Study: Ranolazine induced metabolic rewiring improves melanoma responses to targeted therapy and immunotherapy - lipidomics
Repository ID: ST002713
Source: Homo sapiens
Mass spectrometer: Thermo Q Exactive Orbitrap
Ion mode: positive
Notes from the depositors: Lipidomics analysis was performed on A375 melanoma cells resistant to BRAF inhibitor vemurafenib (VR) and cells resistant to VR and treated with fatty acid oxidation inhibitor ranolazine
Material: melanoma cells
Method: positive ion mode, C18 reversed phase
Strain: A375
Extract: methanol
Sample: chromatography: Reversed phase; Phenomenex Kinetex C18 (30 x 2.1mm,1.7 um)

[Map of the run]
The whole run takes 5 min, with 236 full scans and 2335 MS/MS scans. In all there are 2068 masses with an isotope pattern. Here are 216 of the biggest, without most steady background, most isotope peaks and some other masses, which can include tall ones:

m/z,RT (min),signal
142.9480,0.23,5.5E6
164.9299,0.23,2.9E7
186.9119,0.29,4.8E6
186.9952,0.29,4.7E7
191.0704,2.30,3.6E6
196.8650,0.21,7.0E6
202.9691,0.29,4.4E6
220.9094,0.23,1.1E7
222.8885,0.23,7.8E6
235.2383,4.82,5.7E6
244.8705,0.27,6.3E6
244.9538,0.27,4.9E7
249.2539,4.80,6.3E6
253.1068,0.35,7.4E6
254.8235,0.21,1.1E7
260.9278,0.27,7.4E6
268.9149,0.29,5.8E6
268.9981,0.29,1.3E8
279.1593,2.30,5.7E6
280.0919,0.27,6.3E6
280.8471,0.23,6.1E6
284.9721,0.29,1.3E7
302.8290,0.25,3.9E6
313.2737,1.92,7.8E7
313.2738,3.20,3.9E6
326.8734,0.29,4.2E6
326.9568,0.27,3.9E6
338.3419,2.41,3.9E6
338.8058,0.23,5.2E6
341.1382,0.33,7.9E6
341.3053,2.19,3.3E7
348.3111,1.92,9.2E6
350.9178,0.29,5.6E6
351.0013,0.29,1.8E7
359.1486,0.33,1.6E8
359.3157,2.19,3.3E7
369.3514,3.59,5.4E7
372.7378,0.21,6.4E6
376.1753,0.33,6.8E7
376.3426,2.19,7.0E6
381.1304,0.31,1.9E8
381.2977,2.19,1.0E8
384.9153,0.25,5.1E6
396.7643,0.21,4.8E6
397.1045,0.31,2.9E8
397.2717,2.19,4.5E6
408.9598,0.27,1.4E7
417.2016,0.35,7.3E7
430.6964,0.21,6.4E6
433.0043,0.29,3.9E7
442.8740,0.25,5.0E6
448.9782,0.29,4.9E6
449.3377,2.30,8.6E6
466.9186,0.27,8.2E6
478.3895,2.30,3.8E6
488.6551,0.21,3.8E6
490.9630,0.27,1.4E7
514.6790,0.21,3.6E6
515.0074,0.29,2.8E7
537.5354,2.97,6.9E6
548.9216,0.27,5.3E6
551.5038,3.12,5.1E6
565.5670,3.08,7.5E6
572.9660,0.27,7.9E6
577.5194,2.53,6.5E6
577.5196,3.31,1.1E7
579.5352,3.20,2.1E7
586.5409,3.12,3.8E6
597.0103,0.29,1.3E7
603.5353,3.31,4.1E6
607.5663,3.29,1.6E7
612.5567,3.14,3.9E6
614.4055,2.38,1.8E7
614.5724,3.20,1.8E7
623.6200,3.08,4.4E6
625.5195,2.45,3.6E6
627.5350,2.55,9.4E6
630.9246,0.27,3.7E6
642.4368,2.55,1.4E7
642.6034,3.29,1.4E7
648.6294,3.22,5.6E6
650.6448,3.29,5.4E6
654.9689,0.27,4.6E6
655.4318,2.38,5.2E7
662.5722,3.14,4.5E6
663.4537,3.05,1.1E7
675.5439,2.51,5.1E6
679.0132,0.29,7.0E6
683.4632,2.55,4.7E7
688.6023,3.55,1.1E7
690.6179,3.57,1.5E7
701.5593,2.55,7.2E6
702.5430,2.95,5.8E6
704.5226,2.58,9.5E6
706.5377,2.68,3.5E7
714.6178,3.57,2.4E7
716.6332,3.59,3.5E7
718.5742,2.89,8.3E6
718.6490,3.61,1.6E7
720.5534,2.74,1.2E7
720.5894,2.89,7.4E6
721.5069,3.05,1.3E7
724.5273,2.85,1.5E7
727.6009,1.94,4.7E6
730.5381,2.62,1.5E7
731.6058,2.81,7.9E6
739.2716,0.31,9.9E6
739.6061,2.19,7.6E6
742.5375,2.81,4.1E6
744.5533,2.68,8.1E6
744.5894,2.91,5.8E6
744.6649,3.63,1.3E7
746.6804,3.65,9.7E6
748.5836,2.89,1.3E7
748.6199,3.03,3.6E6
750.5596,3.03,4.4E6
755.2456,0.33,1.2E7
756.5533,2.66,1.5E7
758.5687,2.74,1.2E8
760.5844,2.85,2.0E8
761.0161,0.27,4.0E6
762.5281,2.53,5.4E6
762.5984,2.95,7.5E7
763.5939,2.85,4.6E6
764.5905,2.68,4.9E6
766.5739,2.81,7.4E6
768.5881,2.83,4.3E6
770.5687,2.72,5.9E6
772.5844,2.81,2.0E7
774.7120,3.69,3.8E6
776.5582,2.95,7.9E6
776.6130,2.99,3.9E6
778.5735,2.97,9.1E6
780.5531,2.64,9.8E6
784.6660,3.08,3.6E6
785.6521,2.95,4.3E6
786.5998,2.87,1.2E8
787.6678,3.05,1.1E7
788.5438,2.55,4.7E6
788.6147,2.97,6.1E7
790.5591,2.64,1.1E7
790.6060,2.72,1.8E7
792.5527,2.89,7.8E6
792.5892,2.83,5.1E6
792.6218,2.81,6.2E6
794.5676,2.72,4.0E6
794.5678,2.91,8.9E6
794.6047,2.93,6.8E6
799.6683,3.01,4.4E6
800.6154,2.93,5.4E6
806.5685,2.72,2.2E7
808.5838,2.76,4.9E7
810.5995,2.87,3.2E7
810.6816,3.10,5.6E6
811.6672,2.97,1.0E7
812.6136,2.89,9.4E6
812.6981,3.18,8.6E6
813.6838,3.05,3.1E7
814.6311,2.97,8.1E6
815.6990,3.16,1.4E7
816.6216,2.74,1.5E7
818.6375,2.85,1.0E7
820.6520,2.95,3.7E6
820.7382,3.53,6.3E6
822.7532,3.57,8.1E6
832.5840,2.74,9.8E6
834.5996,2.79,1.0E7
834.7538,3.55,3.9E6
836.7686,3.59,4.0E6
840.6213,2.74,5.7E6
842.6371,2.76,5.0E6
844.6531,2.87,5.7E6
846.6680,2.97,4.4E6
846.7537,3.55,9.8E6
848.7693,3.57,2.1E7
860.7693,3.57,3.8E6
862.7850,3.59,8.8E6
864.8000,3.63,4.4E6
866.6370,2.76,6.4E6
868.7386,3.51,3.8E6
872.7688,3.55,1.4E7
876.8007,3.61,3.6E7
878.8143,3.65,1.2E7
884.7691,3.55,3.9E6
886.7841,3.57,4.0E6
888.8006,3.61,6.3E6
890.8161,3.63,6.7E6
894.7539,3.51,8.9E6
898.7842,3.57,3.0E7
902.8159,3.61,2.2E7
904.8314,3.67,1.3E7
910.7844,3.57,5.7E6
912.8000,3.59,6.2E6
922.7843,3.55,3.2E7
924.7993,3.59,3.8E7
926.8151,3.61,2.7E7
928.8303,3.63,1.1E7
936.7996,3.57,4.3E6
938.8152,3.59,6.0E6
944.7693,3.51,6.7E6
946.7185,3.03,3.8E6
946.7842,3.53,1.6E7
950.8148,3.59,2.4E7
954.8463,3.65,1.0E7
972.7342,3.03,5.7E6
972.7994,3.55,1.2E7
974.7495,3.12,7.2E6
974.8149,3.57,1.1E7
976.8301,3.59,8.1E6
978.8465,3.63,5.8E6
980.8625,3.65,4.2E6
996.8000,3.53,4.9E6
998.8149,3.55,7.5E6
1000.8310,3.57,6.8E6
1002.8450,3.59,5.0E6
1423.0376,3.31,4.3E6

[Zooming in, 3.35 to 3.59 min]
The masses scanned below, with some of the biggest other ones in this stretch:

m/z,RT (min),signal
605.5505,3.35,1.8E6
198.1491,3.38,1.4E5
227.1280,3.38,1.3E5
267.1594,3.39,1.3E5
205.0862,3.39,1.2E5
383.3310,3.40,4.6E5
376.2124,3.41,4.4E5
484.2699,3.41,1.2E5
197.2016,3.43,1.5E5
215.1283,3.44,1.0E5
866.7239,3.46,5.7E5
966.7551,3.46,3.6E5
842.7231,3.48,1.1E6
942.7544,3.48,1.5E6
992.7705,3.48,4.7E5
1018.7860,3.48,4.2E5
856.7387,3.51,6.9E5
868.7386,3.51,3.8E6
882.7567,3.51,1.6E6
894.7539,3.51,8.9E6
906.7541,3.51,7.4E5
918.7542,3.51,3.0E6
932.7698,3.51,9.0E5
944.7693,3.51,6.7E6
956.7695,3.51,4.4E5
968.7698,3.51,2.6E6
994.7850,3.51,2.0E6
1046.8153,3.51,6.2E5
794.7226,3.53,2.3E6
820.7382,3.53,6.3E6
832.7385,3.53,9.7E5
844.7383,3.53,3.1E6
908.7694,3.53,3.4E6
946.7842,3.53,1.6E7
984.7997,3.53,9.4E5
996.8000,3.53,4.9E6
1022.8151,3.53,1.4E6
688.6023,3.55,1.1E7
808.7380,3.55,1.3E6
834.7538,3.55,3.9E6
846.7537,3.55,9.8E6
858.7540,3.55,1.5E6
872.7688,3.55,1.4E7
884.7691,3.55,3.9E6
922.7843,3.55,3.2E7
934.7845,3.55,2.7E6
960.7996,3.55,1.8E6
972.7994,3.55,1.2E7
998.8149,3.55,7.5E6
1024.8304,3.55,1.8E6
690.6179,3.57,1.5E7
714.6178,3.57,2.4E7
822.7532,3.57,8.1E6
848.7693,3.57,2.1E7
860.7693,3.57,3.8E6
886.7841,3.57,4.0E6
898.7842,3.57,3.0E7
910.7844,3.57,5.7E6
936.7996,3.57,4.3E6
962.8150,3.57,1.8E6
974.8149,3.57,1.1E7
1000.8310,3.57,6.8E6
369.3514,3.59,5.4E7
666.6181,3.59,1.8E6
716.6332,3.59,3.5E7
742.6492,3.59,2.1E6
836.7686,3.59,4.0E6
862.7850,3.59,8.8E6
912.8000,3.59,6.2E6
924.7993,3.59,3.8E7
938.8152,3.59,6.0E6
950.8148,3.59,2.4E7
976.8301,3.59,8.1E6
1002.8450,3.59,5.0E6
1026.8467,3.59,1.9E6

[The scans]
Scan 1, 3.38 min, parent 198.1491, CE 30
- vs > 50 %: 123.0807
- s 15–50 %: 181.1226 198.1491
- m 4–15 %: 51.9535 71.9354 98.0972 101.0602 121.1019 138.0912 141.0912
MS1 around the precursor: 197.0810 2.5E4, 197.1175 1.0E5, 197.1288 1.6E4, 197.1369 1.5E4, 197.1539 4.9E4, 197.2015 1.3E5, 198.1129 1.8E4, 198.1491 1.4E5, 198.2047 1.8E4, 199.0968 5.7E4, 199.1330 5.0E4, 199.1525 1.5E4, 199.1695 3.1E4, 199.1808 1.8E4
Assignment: The ion is C11H20NO2+. Estimated probability 1.00.
Fragment ions: 198.1491 C11H20NO2+ precursor | 181.1226 C11H17O2+ (NH3 lost) | 141.0912 C8H13O2+ (C3H7N lost) | 138.0912 C8H12NO+ (C3H8O lost) | 123.0807 C8H11O+ (C3H9NO lost) | 121.1019 C9H13+ (C2H7NO2 lost) | 101.0602 C5H9O2+ (C6H11N lost) | 98.0972 C6H12N+ (C5H8O2 lost)

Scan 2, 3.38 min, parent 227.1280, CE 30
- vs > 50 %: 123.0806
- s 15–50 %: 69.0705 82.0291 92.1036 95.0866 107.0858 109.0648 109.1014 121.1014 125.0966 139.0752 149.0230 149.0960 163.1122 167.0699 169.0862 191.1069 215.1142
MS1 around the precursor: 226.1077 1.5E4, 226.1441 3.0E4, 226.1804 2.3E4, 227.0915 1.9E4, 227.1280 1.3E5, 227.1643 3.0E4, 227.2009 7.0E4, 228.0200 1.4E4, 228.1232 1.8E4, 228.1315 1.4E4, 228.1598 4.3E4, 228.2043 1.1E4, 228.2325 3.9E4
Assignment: Ion C12H19O4+, likely [M+H]+ of C12H18O4; structure open. Estimated probability 0.93.
Fragment ions: 191.1069 C12H15O2+ (2 H2O lost) | 169.0862 C9H13O3+ (C3H6O lost) | 163.1122 C11H15O+ (CH2O2 + H2O lost) | 149.0960 C10H13O+ (C2H6O3 lost) | 139.0752 C8H11O2+ (C4H8O2 lost) | 125.0966 C8H13O+ (C4H6O3 lost) | 123.0806 C8H11O+ (C4H8O3 lost) | 121.1014 C9H13+ (C3H6O4 lost) | 109.1014 C8H13+ (C4H6O4 lost) | 109.0648 C7H9O+ (C5H10O3 lost) | 107.0858 C8H11+ (C4H8O4 lost) | 95.0866 C7H11+ (C5H8O4 lost) | 69.0705 C5H9+ (C7H10O4 lost)

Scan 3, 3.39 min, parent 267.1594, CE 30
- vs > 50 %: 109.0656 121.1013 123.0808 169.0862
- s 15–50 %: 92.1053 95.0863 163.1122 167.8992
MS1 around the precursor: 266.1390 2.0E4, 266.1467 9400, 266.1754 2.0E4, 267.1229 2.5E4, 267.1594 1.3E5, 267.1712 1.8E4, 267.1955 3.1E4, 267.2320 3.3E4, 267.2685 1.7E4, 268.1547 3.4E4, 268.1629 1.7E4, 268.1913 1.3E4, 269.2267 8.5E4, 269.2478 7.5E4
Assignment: The ion is C15H23O4+. Estimated probability 1.00.
Fragment ions: 169.0862 C9H13O3+ (C6H10O lost) | 163.1122 C11H15O+ (C4H8O3 lost) | 123.0808 C8H11O+ (C7H12O3 lost) | 121.1013 C9H13+ (C6H10O4 lost) | 109.0656 C7H9O+ (C8H14O3 lost) | 95.0863 C7H11+ (C8H12O4 lost)

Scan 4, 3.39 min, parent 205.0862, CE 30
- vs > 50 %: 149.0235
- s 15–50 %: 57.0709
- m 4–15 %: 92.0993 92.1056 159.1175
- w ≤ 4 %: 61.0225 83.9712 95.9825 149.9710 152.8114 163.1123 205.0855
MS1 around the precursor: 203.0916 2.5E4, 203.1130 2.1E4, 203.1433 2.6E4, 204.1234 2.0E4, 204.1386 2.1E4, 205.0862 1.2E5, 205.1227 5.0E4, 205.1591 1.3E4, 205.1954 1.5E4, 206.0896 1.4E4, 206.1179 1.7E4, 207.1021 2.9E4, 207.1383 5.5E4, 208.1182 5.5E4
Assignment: The ion is C12H13O3+. Estimated probability 0.96.
Fragment ions: 205.0855 C12H13O3+ precursor | 149.0235 C8H5O3+ (C4H8 lost) | 57.0709 C4H9+ (C8H4O3 lost)

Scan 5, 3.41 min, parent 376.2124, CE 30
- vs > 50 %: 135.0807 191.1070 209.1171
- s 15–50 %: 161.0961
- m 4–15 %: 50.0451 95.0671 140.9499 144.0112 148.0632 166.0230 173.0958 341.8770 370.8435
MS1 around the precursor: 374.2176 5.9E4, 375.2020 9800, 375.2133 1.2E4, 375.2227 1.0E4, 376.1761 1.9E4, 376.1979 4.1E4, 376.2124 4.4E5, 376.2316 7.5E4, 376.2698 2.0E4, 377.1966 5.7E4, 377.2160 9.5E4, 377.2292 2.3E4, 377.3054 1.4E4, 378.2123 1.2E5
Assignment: The ion is C21H30NO5+. Another ion of the same compound would help confirm this. Estimated probability 0.96.
Fragment ions: 191.1070 C12H15O2+ (C9H15NO3 lost) | 161.0961 C11H13O+ | 135.0807 C9H11O+

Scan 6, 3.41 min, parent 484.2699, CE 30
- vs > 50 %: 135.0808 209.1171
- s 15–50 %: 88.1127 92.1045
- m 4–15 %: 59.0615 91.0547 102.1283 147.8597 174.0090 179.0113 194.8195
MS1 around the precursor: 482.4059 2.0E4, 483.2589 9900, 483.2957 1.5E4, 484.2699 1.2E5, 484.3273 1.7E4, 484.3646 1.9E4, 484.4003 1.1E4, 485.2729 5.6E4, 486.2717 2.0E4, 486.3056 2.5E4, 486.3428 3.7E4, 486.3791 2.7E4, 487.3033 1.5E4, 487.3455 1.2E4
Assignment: The ion is C28H38NO6+. A better scan would help confirm this.

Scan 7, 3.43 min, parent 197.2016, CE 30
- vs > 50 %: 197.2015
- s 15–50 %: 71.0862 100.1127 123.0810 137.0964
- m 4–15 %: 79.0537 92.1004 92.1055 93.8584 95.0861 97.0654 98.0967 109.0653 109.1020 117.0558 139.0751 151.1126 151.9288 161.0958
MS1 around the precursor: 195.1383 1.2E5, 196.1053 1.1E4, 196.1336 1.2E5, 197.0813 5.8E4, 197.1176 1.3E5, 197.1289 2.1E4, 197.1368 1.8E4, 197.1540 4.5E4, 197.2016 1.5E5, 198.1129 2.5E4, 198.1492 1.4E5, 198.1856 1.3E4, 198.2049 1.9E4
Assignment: Low-mass fragments fit 109.1020 C8H13+, 100.1127 C6H14N+, 98.0967 C6H12N+, 95.0861 C7H11+, 71.0862 C5H11+. No confident formula. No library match. The spectrum may be mixed.

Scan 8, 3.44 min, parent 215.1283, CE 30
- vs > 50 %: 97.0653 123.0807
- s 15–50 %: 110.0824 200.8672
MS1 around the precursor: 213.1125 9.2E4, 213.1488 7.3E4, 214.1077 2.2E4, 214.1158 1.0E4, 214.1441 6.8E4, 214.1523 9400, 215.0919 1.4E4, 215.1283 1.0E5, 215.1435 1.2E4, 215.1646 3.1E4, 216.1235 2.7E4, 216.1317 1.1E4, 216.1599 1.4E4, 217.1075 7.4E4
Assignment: Ion C11H19O4+, likely [M+H]+ of C11H18O4; structure open. A better scan would help confirm this. Estimated probability 0.78.
Fragment ions: 123.0807 C8H11O+ (C3H8O3 lost) | 97.0653 C6H9O+ (C5H10O3 lost)

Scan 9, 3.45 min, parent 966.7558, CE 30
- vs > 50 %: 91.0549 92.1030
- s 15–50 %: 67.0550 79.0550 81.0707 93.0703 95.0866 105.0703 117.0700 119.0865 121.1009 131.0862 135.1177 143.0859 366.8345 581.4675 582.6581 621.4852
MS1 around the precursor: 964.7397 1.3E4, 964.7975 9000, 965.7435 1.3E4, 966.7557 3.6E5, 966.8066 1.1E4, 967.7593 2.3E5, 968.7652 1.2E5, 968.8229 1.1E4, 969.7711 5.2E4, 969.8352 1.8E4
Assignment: Ion formula probably C63H100NO6+. Estimated probability 0.76.
Fragment ions: 581.4675 C34H63NO6+• | 143.0859 C11H11+ | 135.1177 C10H15+ | 131.0862 C10H11+ | 121.1009 C9H13+ | 119.0865 C9H11+ | 117.0700 C9H9+ | 105.0703 C8H9+ | 95.0866 C7H11+ | 93.0703 C7H9+ | 91.0549 C7H7+ | 81.0707 C6H9+ | 79.0550 C6H7+ | 67.0550 C5H7+

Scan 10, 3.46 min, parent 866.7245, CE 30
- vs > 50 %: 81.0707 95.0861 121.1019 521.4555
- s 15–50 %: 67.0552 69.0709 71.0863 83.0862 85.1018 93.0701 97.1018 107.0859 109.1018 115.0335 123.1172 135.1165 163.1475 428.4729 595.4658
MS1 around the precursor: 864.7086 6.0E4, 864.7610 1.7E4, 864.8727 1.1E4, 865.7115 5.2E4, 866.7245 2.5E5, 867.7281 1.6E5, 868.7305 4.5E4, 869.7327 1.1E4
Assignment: The ion is C55H96NO6+. Estimated probability 1.00. Likely class: Glycerolipids.
Fragment ions: 595.4658 C38H61NO4+• | 123.1172 C9H15+ | 121.1019 C9H13+ | 109.1018 C8H13+ | 107.0859 C8H11+ | 97.1018 C7H13+ | 95.0861 C7H11+ | 93.0701 C7H9+ | 85.1018 C6H13+ | 83.0862 C6H11+ | 81.0707 C6H9+ | 71.0863 C5H11+ | 69.0709 C5H9+ | 67.0552 C5H7+

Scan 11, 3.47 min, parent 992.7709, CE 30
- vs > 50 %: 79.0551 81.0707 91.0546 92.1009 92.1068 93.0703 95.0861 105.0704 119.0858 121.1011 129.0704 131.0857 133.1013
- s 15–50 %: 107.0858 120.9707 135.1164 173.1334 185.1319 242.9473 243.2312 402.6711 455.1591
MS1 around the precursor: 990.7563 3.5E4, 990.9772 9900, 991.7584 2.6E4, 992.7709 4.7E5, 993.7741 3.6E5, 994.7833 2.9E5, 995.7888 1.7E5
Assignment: The ion is C63H103NNaO6+. Another ion of the same compound would help confirm this. Estimated probability 0.97.
Fragment ions: 173.1334 C13H17+ | 133.1013 C10H13+ | 131.0857 C10H11+ | 129.0704 C10H9+ | 121.1011 C9H13+ | 119.0858 C9H11+ | 107.0858 C8H11+ | 105.0704 C8H9+ | 95.0861 C7H11+ | 93.0703 C7H9+ | 91.0546 C7H7+ | 81.0707 C6H9+ | 79.0551 C6H7+

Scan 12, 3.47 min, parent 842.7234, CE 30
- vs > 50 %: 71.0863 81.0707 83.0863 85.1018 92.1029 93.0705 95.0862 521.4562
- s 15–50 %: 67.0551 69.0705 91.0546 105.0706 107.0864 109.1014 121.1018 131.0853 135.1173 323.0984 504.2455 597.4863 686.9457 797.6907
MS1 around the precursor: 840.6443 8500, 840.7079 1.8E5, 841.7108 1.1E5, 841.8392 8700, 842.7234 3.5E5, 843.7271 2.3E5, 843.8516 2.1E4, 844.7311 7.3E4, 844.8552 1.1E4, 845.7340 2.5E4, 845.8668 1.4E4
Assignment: Ion formula probably C53H96NO6+. Estimated probability 0.74. Likely class: Glycerolipids.
Fragment ions: 797.6907 C51H91NO5+• | 135.1173 C10H15+ | 121.1018 C9H13+ | 109.1014 C8H13+ | 107.0864 C8H11+ | 105.0706 C8H9+ | 95.0862 C7H11+ | 93.0705 C7H9+ | 91.0546 C7H7+ | 85.1018 C6H13+ | 83.0863 C6H11+ | 81.0707 C6H9+ | 71.0863 C5H11+ | 69.0705 C5H9+ | 67.0551 C5H7+

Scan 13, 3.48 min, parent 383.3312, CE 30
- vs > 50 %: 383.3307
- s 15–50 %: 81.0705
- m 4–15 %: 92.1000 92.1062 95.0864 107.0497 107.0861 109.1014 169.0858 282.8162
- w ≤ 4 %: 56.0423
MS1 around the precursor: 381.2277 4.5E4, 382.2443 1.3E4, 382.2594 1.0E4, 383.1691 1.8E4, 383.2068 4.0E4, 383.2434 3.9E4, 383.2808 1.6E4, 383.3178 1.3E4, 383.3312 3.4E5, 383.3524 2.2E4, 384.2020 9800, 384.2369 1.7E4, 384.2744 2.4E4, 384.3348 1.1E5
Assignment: Ion formula probably C27H43O+. A better scan would help confirm this. Estimated probability 0.80.
Fragment ions: 383.3307 C27H43O+ precursor | 109.1014 C8H13+ | 107.0861 C8H11+ | 107.0497 C7H7O+ | 95.0864 C7H11+ | 81.0705 C6H9+
Structure candidates for C27H42O [M+H]+, most likely first: 3,5-cholestadien-7-one, CC(C)CCCC(C)C1CCC2C3C(=O)C=C4C=CCCC4(C)C3CCC12C, p=28% | CC(C)CCCC(C)C1CCC2C3C(C=O)=C4C=CCCC4(C)C3CCC12C, p=8% | CC(C)CCCC(C)C1CCC2C3CC=C4C(=O)C=CCC4(C)C3CCC12C, p=3% | something else, p=61%

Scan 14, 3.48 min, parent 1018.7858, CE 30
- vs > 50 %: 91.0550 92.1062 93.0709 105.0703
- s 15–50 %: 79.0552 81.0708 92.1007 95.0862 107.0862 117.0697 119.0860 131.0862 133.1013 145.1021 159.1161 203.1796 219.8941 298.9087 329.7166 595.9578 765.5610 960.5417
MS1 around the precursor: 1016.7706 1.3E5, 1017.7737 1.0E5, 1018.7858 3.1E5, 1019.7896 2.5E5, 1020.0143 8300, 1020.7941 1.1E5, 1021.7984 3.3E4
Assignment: Ion formula probably C67H104NO6+.
Fragment ions: 203.1796 C15H23+ | 145.1021 C11H13+ | 133.1013 C10H13+ | 131.0862 C10H11+ | 119.0860 C9H11+ | 117.0697 C9H9+ | 107.0862 C8H11+ | 105.0703 C8H9+ | 95.0862 C7H11+ | 93.0709 C7H9+ | 91.0550 C7H7+ | 81.0708 C6H9+ | 79.0552 C6H7+

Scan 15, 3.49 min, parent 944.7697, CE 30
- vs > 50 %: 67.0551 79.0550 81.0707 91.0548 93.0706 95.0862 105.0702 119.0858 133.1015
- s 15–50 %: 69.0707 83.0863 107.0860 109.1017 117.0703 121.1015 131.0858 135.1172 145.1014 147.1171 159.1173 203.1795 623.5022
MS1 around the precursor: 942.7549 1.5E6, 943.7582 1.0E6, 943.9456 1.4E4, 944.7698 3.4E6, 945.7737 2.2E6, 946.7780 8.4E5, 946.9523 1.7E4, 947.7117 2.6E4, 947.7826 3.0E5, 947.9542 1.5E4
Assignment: Ion C61H102NO6+, likely [M+NH4]+ of C61H98O6; structure open. Estimated probability 0.96. Likely class: Glycerolipids.
Fragment ions: 159.1173 C12H15+ | 147.1171 C11H15+ | 145.1014 C11H13+ | 135.1172 C10H15+ | 133.1015 C10H13+ | 131.0858 C10H11+ | 121.1015 C9H13+ | 119.0858 C9H11+ | 117.0703 C9H9+ | 109.1017 C8H13+ | 107.0860 C8H11+ | 105.0702 C8H9+ | 95.0862 C7H11+ | 93.0706 C7H9+ | 91.0548 C7H7+ | 83.0863 C6H11+ | 81.0707 C6H9+ | 79.0550 C6H7+ | 69.0707 C5H9+ | 67.0551 C5H7+

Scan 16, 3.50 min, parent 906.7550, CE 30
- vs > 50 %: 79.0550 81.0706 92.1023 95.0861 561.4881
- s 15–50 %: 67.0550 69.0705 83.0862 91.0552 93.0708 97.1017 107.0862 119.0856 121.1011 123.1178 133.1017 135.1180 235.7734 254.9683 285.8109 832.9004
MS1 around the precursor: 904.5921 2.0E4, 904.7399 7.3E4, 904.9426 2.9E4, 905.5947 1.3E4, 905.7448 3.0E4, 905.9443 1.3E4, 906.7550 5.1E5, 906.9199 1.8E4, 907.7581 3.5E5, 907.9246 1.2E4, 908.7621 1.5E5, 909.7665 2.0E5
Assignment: The ion is C56H101NNaO6+. Another ion of the same compound would help confirm this. Estimated probability 0.92.
Fragment ions: 135.1180 C10H15+ | 133.1017 C10H13+ | 123.1178 C9H15+ | 121.1011 C9H13+ | 119.0856 C9H11+ | 107.0862 C8H11+ | 97.1017 C7H13+ | 95.0861 C7H11+ | 93.0708 C7H9+ | 91.0552 C7H7+ | 83.0862 C6H11+ | 81.0706 C6H9+ | 79.0550 C6H7+ | 69.0705 C5H9+ | 67.0550 C5H7+

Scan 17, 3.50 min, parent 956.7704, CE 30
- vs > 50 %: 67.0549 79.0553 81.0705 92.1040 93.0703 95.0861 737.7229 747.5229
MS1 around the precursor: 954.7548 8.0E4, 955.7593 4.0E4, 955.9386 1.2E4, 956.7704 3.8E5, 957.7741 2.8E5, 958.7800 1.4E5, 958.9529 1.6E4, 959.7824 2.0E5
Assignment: Ion formula probably C62H102NO6+.
Fragment ions: 737.7229 C51H93O2+ | 95.0861 C7H11+ | 93.0703 C7H9+ | 81.0705 C6H9+ | 79.0553 C6H7+ | 67.0549 C5H7+

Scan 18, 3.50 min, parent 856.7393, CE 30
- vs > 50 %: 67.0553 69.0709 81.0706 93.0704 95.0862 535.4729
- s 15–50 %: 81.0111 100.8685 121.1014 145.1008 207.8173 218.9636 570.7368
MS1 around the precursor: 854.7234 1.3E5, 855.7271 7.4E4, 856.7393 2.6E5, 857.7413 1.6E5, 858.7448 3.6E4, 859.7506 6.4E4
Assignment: Ion C54H98NO6+, likely [M+NH4]+ of C54H94O6; structure open. Estimated probability 0.90.
Fragment ions: 535.4729 C34H63O4+ | 121.1014 C9H13+ | 95.0862 C7H11+ | 93.0704 C7H9+ | 81.0706 C6H9+ | 69.0709 C5H9+ | 67.0553 C5H7+

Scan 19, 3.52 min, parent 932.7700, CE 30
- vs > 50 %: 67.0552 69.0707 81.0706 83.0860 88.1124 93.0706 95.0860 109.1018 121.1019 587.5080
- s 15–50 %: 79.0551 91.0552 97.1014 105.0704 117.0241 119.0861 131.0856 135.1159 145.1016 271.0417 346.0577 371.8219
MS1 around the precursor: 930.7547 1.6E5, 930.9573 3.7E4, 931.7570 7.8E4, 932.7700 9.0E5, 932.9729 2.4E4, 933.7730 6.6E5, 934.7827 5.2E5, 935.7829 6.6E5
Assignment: The ion is C60H102NO6+. Estimated probability 0.94.
Fragment ions: 587.5080 C38H67O4+ | 145.1016 C11H13+ | 131.0856 C10H11+ | 121.1019 C9H13+ | 119.0861 C9H11+ | 109.1018 C8H13+ | 105.0704 C8H9+ | 97.1014 C7H13+ | 95.0860 C7H11+ | 93.0706 C7H9+ | 91.0552 C7H7+ | 83.0860 C6H11+ | 81.0706 C6H9+ | 79.0551 C6H7+ | 69.0707 C5H9+ | 67.0552 C5H7+

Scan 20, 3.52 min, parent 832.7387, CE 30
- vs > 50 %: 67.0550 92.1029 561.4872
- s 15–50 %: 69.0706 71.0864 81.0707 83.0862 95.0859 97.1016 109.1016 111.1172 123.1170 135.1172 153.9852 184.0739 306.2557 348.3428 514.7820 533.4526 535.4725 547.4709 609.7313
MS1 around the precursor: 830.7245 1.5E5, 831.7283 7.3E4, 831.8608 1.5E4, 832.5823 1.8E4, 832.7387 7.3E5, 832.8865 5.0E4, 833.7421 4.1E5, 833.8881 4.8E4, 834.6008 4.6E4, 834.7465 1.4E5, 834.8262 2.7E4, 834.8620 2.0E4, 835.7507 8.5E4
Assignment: Lipid: TG 49:3 (C52H94O6, [M+NH4]+).
Fragment ions: 535.4725 C34H63O4+ | 306.2557 C20H34O2+• | 135.1172 C10H15+ | 123.1170 C9H15+ | 111.1172 C8H15+ | 109.1016 C8H13+ | 97.1016 C7H13+ | 95.0859 C7H11+ | 83.0862 C6H11+ | 81.0707 C6H9+ | 71.0864 C5H11+ | 69.0706 C5H9+ | 67.0550 C5H7+

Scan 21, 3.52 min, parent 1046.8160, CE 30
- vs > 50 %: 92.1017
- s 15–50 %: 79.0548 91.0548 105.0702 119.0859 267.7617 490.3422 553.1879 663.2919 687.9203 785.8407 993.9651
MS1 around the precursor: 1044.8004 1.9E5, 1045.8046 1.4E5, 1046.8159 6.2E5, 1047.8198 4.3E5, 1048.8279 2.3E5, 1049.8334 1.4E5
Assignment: Ion formula probably C67H109NNaO6+. Another ion of the same compound would help confirm this. Some main peaks are unassigned, so the spectrum may be mixed.

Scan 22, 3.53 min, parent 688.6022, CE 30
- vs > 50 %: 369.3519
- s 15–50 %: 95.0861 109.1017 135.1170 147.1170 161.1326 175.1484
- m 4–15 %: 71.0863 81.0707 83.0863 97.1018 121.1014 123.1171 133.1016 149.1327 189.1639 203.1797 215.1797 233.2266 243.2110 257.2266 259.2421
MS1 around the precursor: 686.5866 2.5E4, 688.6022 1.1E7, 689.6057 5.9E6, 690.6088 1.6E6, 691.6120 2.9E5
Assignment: CE 20:5, C47H74O2, [M+NH4]+; cholesteryl ester by its class-specific fragments. The chain is known only by its carbons and double bonds.
Fragment ions: 369.3519 C27H45+ | 257.2266 C19H29+ | 243.2110 C18H27+ | 233.2266 C17H29+ | 215.1797 C16H23+ | 203.1797 C15H23+ | 189.1639 C14H21+ | 175.1484 C13H19+ | 161.1326 C12H17+ | 149.1327 C11H17+ | 147.1170 C11H15+ | 135.1170 C10H15+ | 133.1016 C10H13+ | 123.1171 C9H15+ | 121.1014 C9H13+ | 109.1017 C8H13+ | 97.1018 C7H13+ | 95.0861 C7H11+ | 83.0863 C6H11+ | 81.0707 C6H9+ | 71.0863 C5H11+

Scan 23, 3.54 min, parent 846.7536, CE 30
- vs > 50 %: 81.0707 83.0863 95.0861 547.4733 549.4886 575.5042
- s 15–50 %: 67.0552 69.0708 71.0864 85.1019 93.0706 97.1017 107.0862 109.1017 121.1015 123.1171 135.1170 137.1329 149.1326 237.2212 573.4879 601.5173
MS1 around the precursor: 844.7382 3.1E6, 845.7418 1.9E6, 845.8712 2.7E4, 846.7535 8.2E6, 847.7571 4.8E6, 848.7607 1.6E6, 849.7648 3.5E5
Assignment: triacylglycerol; TG 50:3; C53H96O6; [M+NH4]+. Sum composition; the individual chains are not resolved.
Fragment ions: 575.5042 C37H67O4+ | 549.4886 C35H65O4+ | 547.4733 C35H63O4+ | 149.1326 C11H17+ | 137.1329 C10H17+ | 135.1170 C10H15+ | 123.1171 C9H15+ | 121.1015 C9H13+ | 109.1017 C8H13+ | 107.0862 C8H11+ | 97.1017 C7H13+ | 95.0861 C7H11+ | 93.0706 C7H9+ | 85.1019 C6H13+ | 83.0863 C6H11+ | 81.0707 C6H9+ | 71.0864 C5H11+ | 69.0708 C5H9+ | 67.0552 C5H7+

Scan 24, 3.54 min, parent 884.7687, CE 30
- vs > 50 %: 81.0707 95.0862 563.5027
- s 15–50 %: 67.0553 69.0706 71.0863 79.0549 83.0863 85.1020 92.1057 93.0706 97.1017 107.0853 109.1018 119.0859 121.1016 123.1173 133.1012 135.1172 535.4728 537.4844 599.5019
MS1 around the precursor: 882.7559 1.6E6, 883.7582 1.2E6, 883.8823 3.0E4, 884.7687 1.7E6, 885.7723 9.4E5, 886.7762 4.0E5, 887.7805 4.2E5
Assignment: Ion formula probably C56H102NO6+.
Fragment ions: 535.4728 C34H63O4+ | 135.1172 C10H15+ | 133.1012 C10H13+ | 123.1173 C9H15+ | 121.1016 C9H13+ | 119.0859 C9H11+ | 109.1018 C8H13+ | 107.0853 C8H11+ | 97.1017 C7H13+ | 95.0862 C7H11+ | 93.0706 C7H9+ | 85.1020 C6H13+ | 83.0863 C6H11+ | 81.0707 C6H9+ | 79.0549 C6H7+ | 71.0863 C5H11+ | 69.0706 C5H9+ | 67.0553 C5H7+

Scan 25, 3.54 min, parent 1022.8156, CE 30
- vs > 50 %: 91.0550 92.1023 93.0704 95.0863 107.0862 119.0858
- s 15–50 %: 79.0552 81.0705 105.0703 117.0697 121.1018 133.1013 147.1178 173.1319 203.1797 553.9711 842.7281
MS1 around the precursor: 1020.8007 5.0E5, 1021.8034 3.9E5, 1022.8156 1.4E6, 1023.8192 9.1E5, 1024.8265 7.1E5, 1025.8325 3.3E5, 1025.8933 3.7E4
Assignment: The ion is C65H109NNaO6+. Another ion of the same compound would help confirm this. Estimated probability 0.93.
Fragment ions: 203.1797 C15H23+ | 147.1178 C11H15+ | 133.1013 C10H13+ | 121.1018 C9H13+ | 119.0858 C9H11+ | 117.0697 C9H9+ | 107.0862 C8H11+ | 105.0703 C8H9+ | 95.0863 C7H11+ | 93.0704 C7H9+ | 91.0550 C7H7+ | 81.0705 C6H9+ | 79.0552 C6H7+

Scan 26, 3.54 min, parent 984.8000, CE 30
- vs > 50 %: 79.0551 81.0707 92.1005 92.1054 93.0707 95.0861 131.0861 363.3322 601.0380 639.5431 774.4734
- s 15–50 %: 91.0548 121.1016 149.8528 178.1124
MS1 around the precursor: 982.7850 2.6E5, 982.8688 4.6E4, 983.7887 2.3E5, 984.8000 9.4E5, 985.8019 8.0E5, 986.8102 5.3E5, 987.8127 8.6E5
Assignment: Ion formula probably C64H106NO6+. Estimated probability 0.74. Likely class: Glycerolipids.
Fragment ions: 639.5431 C45H69NO+• | 131.0861 C10H11+ | 121.1016 C9H13+ | 95.0861 C7H11+ | 93.0707 C7H9+ | 91.0548 C7H7+ | 81.0707 C6H9+ | 79.0551 C6H7+

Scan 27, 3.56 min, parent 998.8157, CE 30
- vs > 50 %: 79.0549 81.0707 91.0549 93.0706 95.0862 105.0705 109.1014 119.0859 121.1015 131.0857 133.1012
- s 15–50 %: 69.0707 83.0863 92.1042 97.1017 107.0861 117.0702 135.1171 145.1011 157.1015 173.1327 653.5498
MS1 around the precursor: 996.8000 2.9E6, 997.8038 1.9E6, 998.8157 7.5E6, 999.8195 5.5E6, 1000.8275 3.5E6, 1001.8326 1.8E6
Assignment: The ion is C65H108NO6+. Estimated probability 0.99. Likely class: Glycerolipids.
Fragment ions: 173.1327 C13H17+ | 157.1015 C12H13+ | 145.1011 C11H13+ | 135.1171 C10H15+ | 133.1012 C10H13+ | 131.0857 C10H11+ | 121.1015 C9H13+ | 119.0859 C9H11+ | 117.0702 C9H9+ | 109.1014 C8H13+ | 107.0861 C8H11+ | 105.0705 C8H9+ | 97.1017 C7H13+ | 95.0862 C7H11+ | 93.0706 C7H9+ | 91.0549 C7H7+ | 83.0863 C6H11+ | 81.0707 C6H9+ | 79.0549 C6H7+ | 69.0707 C5H9+

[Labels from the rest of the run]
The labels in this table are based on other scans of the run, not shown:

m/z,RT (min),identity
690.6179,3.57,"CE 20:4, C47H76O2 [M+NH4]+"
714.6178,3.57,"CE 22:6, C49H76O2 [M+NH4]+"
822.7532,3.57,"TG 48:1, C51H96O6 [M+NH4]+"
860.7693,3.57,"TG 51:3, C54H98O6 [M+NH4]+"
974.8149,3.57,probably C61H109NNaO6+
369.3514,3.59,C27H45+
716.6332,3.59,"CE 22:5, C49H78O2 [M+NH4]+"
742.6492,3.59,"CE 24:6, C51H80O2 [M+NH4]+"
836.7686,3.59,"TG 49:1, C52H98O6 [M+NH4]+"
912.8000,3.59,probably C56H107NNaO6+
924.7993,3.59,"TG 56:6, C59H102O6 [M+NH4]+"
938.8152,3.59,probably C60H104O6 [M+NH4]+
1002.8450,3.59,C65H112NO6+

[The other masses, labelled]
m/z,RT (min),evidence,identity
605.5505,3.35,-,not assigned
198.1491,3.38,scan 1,C11H20NO2+
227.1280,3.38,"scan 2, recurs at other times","probably C12H18O4 [M+H]+ (perhaps background, or a peak's tail)"
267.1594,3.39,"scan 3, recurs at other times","C15H23O4+ (perhaps background, or a peak's tail)"
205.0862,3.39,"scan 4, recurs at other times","C12H13O3+ (perhaps background, or a peak's tail)"
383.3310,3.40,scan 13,tentatively C27H43O+
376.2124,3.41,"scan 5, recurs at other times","probably C21H30NO5+ (perhaps background, or a peak's tail)"
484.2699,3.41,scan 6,probably C28H38NO6+
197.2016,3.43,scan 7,not assigned
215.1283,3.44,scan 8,probably C11H18O4 [M+H]+
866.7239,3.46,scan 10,C55H96NO6+
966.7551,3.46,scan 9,tentatively C63H100NO6+
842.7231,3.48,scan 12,tentatively C53H96NO6+
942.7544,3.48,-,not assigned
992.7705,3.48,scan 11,probably C63H103NNaO6+
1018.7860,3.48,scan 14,tentatively C67H104NO6+
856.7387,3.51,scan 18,probably C54H94O6 [M+NH4]+
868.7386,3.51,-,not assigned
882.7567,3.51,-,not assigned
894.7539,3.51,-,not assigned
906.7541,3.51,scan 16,probably C56H101NNaO6+
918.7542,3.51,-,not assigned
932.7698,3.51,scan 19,C60H102NO6+
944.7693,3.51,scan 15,probably C61H98O6 [M+NH4]+
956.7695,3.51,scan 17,tentatively C62H102NO6+
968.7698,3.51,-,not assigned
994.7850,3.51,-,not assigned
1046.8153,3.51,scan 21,tentatively C67H109NNaO6+ (the spectrum may be mixed)
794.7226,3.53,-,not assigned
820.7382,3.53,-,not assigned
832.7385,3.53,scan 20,"TG 49:3, C52H94O6 [M+NH4]+"
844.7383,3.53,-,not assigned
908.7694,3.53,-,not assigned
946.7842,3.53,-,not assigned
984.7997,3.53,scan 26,tentatively C64H106NO6+
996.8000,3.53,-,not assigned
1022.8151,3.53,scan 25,probably C65H109NNaO6+
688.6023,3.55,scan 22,"CE 20:5, C47H74O2 [M+NH4]+"
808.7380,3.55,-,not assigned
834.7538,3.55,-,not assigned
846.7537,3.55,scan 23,"TG 50:3, C53H96O6 [M+NH4]+"
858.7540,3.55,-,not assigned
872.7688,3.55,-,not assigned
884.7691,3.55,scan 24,tentatively C56H102NO6+
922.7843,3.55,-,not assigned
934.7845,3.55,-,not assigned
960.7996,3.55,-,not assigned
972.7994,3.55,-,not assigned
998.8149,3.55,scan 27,C65H108NO6+
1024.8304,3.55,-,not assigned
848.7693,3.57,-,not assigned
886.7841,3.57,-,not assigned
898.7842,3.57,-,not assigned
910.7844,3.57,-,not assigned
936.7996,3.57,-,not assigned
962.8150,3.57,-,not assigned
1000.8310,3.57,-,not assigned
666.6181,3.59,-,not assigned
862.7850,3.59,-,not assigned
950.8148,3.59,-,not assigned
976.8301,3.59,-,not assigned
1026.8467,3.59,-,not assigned